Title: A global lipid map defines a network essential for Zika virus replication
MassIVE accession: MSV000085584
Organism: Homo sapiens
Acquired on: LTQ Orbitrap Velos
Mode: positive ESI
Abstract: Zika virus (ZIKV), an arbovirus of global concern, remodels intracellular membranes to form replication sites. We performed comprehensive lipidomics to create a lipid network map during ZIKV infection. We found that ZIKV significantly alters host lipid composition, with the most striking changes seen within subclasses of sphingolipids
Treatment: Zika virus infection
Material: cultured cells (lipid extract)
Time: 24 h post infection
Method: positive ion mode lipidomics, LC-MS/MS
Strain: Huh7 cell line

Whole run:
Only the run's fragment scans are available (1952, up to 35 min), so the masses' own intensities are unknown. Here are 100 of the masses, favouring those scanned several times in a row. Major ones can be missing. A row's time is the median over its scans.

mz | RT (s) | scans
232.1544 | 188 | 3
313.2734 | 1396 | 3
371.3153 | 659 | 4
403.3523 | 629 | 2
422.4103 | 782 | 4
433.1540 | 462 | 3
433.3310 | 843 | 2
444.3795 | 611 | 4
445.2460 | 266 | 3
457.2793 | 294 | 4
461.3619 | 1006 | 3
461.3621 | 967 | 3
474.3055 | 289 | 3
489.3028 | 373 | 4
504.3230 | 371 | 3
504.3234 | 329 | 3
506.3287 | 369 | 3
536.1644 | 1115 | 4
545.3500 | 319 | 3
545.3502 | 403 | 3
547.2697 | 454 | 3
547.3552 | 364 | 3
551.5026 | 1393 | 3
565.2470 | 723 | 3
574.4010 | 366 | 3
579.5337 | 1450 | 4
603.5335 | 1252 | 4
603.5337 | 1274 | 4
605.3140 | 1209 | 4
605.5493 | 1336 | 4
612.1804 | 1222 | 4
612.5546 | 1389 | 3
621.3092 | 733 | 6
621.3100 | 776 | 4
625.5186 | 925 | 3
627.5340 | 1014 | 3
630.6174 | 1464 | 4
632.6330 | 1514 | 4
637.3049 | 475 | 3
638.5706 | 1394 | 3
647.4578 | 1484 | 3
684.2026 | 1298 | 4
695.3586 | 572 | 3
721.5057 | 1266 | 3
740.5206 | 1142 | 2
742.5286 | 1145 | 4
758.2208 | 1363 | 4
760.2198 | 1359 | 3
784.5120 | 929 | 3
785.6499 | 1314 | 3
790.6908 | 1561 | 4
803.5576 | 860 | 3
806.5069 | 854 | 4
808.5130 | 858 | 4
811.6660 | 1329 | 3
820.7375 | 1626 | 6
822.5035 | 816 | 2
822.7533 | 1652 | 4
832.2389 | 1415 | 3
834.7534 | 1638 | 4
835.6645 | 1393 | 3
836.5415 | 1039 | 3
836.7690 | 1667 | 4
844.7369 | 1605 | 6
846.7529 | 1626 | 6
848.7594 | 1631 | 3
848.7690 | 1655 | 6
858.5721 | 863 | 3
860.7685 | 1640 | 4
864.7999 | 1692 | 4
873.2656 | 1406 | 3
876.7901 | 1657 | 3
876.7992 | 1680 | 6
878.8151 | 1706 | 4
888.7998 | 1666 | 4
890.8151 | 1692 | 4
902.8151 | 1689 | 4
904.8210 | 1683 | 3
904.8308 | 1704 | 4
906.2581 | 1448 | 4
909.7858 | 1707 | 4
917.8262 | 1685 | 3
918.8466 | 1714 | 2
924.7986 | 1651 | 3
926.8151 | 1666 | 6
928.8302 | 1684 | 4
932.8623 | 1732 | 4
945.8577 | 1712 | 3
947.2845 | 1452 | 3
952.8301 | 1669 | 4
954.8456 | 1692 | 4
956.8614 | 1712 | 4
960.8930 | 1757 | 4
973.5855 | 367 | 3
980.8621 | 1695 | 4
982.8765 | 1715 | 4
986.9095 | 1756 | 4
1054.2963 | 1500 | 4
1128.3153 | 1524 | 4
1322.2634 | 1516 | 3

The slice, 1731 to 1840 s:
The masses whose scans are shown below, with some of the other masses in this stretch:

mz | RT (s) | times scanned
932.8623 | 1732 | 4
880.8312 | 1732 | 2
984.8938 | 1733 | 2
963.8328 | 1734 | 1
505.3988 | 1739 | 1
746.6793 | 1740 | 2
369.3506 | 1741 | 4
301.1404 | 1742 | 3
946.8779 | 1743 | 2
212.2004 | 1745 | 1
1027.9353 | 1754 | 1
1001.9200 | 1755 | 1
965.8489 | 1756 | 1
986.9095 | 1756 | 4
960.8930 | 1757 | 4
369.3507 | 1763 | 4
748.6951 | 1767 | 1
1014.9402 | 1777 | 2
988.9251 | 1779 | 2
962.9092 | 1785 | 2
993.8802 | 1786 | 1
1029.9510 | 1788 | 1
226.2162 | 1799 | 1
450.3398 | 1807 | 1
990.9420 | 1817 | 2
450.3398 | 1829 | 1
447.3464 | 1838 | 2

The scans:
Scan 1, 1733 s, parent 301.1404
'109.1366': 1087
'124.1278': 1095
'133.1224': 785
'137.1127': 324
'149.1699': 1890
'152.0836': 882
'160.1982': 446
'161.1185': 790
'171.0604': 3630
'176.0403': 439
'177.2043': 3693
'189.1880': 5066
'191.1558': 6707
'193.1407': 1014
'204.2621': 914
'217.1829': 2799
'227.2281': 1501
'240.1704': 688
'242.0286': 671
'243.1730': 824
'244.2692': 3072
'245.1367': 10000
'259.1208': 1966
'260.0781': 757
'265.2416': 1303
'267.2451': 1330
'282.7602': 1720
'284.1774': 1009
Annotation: Tentative composition C16H22NaO4+. A better scan would help confirm this.

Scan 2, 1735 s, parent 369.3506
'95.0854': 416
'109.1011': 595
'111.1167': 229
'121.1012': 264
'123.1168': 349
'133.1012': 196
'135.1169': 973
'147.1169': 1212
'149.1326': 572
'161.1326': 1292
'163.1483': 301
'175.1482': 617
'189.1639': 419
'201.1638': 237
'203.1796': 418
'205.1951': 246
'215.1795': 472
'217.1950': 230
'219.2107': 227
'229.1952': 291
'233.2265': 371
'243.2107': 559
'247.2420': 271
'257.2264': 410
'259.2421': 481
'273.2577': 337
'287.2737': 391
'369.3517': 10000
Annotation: Ion formula C27H45+; adduct and structure open. Likely class: Steroids and steroid derivatives.

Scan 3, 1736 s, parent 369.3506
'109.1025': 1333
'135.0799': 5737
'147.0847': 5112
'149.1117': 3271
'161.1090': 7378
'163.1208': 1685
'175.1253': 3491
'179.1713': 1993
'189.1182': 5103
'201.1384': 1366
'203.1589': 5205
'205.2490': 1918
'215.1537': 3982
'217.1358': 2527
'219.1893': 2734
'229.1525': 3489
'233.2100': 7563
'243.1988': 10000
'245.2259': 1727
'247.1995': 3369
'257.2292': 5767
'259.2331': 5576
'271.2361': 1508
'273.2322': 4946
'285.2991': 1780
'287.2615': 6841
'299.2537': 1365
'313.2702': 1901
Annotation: Tentative composition C27H45+. A better scan would help confirm this. Much of the strong signal is not assigned to this ion.

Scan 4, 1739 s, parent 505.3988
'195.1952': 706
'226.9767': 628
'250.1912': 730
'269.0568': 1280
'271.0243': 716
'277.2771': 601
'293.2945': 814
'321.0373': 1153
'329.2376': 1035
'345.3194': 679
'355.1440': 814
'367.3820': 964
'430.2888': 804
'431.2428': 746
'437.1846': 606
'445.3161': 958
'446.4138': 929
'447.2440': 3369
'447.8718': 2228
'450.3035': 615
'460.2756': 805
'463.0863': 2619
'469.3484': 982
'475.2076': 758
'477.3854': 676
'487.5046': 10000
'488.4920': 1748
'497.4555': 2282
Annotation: Tentative composition C30H53N2O4+. A better scan would help confirm this. Much of the strong signal is not assigned to this ion.

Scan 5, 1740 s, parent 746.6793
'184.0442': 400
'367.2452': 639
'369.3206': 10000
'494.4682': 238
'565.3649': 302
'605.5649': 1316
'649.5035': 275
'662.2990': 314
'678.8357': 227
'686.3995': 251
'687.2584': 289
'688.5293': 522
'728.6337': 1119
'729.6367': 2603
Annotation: Tentative composition C51H88NO2+. A better scan would help confirm this.

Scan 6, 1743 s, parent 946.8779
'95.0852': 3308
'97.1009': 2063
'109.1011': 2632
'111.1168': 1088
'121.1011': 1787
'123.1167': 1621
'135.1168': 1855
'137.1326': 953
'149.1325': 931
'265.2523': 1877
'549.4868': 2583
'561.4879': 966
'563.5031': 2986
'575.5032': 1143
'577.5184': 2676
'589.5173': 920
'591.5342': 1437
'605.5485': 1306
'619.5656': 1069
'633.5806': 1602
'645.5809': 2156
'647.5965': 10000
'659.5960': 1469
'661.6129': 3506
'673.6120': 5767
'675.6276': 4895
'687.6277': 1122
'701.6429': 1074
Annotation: Lipid: TG 57:2 (C60H112O6, [M+NH4]+).

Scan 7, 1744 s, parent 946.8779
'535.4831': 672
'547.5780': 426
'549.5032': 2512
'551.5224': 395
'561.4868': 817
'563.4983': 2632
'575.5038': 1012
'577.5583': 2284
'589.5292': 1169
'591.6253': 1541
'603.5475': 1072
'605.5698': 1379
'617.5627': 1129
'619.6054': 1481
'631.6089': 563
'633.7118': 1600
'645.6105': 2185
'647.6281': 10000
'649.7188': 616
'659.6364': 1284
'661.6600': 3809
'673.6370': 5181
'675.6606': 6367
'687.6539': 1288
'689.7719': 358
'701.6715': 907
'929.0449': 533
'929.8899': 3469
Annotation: Tentative composition C60H116NO6+.

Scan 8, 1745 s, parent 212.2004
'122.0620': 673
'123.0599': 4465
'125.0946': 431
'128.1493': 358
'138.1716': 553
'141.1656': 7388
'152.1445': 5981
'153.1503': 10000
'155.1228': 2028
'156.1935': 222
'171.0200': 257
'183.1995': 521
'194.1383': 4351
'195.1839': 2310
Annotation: Likely formula C13H25NO ([M+H]+, ion C13H26NO+). Much of the strong signal is not assigned to this ion.

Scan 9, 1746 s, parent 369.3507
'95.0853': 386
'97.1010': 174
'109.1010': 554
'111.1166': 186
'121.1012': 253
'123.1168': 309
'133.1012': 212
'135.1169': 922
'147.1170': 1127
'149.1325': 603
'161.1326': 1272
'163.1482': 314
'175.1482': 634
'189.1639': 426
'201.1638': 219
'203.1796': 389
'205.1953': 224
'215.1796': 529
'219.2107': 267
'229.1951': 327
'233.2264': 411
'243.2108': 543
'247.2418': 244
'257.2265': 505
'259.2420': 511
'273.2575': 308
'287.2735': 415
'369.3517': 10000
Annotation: Ion formula C27H45+; adduct and structure open. Likely class: Steroids and steroid derivatives.

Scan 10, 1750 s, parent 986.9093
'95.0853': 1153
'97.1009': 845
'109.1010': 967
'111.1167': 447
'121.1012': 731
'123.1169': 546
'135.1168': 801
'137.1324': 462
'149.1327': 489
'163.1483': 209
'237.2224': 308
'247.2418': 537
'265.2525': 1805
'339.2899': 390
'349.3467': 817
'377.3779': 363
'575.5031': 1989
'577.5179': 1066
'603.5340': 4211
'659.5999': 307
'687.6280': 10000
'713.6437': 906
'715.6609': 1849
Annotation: triacylglycerol; TG 60:3; C63H116O6; [M+NH4]+. Sum composition; the individual chains are not resolved.

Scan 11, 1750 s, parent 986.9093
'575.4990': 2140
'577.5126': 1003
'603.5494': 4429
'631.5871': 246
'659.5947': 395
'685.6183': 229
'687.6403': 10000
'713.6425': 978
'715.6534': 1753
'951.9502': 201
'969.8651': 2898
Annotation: Ion formula C63H120NO6+; adduct and structure open.

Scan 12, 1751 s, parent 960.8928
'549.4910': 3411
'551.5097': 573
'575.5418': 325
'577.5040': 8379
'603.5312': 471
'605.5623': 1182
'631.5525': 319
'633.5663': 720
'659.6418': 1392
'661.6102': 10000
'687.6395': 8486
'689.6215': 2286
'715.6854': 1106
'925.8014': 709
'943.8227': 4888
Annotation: Ion formula C61H118NO6+; adduct and structure open. Likely class: Glycerolipids.

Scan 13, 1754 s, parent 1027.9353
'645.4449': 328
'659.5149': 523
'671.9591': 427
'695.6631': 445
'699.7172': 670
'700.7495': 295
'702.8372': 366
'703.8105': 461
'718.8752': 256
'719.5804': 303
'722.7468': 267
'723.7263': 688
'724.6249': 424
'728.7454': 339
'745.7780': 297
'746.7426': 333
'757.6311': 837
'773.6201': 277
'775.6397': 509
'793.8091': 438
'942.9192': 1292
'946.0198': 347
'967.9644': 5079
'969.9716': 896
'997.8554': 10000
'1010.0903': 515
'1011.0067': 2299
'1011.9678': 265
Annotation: Tentative composition C65H123N2O6+. This ion alone may not settle the call. Much of the strong signal is not assigned to this ion.

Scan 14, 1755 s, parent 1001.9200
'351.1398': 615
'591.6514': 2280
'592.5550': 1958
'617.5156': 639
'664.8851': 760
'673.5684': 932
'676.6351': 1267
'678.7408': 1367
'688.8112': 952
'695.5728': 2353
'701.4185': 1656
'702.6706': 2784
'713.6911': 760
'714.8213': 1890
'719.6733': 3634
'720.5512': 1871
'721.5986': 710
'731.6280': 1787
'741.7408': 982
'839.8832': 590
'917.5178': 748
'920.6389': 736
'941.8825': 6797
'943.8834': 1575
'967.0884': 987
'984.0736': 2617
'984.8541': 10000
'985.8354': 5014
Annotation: Tentative composition C63H121N2O6+. This ion alone may not settle the call.

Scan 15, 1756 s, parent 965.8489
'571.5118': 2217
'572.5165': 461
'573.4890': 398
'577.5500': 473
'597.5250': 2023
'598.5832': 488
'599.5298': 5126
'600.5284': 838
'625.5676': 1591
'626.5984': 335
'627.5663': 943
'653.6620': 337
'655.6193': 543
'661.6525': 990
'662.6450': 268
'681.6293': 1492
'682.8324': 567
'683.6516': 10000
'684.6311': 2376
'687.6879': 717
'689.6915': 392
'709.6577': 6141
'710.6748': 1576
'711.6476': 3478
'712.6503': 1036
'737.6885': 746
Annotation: Tentative composition C63H113O6+. This ion alone may not settle the call.

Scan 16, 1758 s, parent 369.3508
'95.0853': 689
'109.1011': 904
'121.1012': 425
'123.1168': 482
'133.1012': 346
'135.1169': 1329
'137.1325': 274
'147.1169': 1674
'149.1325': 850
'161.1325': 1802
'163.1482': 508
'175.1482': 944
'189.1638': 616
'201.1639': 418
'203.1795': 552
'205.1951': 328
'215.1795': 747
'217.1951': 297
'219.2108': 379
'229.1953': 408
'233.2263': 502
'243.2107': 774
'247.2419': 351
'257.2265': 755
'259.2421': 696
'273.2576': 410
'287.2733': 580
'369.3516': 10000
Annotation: Ion formula C27H45+; adduct and structure open. Likely class: Steroids and steroid derivatives.

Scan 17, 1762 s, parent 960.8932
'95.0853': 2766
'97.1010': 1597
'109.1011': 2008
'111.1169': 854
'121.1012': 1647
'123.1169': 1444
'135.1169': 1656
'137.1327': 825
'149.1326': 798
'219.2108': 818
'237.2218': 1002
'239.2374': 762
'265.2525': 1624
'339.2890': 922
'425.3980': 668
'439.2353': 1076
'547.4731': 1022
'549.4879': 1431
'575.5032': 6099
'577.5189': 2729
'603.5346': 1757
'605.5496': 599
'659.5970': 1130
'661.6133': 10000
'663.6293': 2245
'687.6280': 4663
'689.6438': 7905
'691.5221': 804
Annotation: Level 3: TG 58:2 | C61H114O6 | [M+NH4]+. Only the total of carbons and double bonds is known.

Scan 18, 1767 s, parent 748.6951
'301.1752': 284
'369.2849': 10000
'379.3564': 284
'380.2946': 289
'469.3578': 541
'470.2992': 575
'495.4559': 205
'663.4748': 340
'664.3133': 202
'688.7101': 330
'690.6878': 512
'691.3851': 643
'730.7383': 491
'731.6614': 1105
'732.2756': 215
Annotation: Tentative composition C51H90NO2+. Much of the strong signal is not assigned to this ion.

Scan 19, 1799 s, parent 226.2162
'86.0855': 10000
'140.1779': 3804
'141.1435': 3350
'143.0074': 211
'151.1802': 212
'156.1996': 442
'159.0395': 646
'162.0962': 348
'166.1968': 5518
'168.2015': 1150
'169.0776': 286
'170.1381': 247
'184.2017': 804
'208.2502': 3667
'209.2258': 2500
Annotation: Tentative composition C14H28NO+. A better scan would help confirm this. Much of the strong signal is not assigned to this ion.

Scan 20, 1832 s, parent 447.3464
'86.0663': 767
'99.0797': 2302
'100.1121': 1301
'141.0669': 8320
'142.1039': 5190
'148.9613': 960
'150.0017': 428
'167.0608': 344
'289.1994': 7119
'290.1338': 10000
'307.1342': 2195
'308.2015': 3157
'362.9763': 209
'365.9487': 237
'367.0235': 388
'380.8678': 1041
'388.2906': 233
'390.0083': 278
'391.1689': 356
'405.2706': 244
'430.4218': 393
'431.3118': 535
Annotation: Tentative composition C28H47O4+. Much of the strong signal is not assigned to this ion.

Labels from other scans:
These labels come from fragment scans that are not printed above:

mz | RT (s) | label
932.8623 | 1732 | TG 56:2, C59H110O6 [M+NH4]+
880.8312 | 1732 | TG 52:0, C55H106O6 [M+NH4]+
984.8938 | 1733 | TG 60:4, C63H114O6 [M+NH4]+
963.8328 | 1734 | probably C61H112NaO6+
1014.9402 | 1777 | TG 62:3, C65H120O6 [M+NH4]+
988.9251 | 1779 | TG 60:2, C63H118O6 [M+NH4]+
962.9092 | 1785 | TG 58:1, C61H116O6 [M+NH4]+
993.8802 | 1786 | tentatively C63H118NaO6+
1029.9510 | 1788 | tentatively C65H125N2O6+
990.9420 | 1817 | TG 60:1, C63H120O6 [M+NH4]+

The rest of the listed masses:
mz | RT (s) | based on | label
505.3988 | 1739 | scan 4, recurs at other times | tentatively C30H53N2O4+ (the spectrum may be mixed) (perhaps background, or a peak's tail)
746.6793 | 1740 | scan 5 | tentatively C51H88NO2+
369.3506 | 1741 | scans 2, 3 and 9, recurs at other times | C27H45+ (perhaps background, or a peak's tail)
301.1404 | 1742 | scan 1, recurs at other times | tentatively C16H22NaO4+ (perhaps background, or a peak's tail)
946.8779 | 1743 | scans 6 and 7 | TG 57:2, C60H112O6 [M+NH4]+
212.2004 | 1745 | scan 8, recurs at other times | probably C13H25NO [M+H]+ (the spectrum may be mixed) (perhaps background, or a peak's tail)
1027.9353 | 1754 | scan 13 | tentatively C65H123N2O6+ (the spectrum may be mixed)
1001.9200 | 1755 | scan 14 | tentatively C63H121N2O6+
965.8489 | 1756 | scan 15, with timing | tentatively C63H113O6+, though it may just be [M+Na]+ of the molecule that gives 960.8930 (TG 58:2)
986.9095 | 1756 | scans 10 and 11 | TG 60:3, C63H116O6 [M+NH4]+
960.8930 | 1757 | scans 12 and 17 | TG 58:2, C61H114O6 [M+NH4]+
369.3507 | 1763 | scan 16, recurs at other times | C27H45+ (perhaps background, or a peak's tail)
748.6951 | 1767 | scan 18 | tentatively C51H90NO2+ (the spectrum may be mixed)
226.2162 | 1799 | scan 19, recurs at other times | tentatively C14H28NO+ (the spectrum may be mixed) (perhaps background, or a peak's tail)
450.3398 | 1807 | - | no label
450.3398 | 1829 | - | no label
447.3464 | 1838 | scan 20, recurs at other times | tentatively C28H47O4+ (the spectrum may be mixed) (perhaps background, or a peak's tail)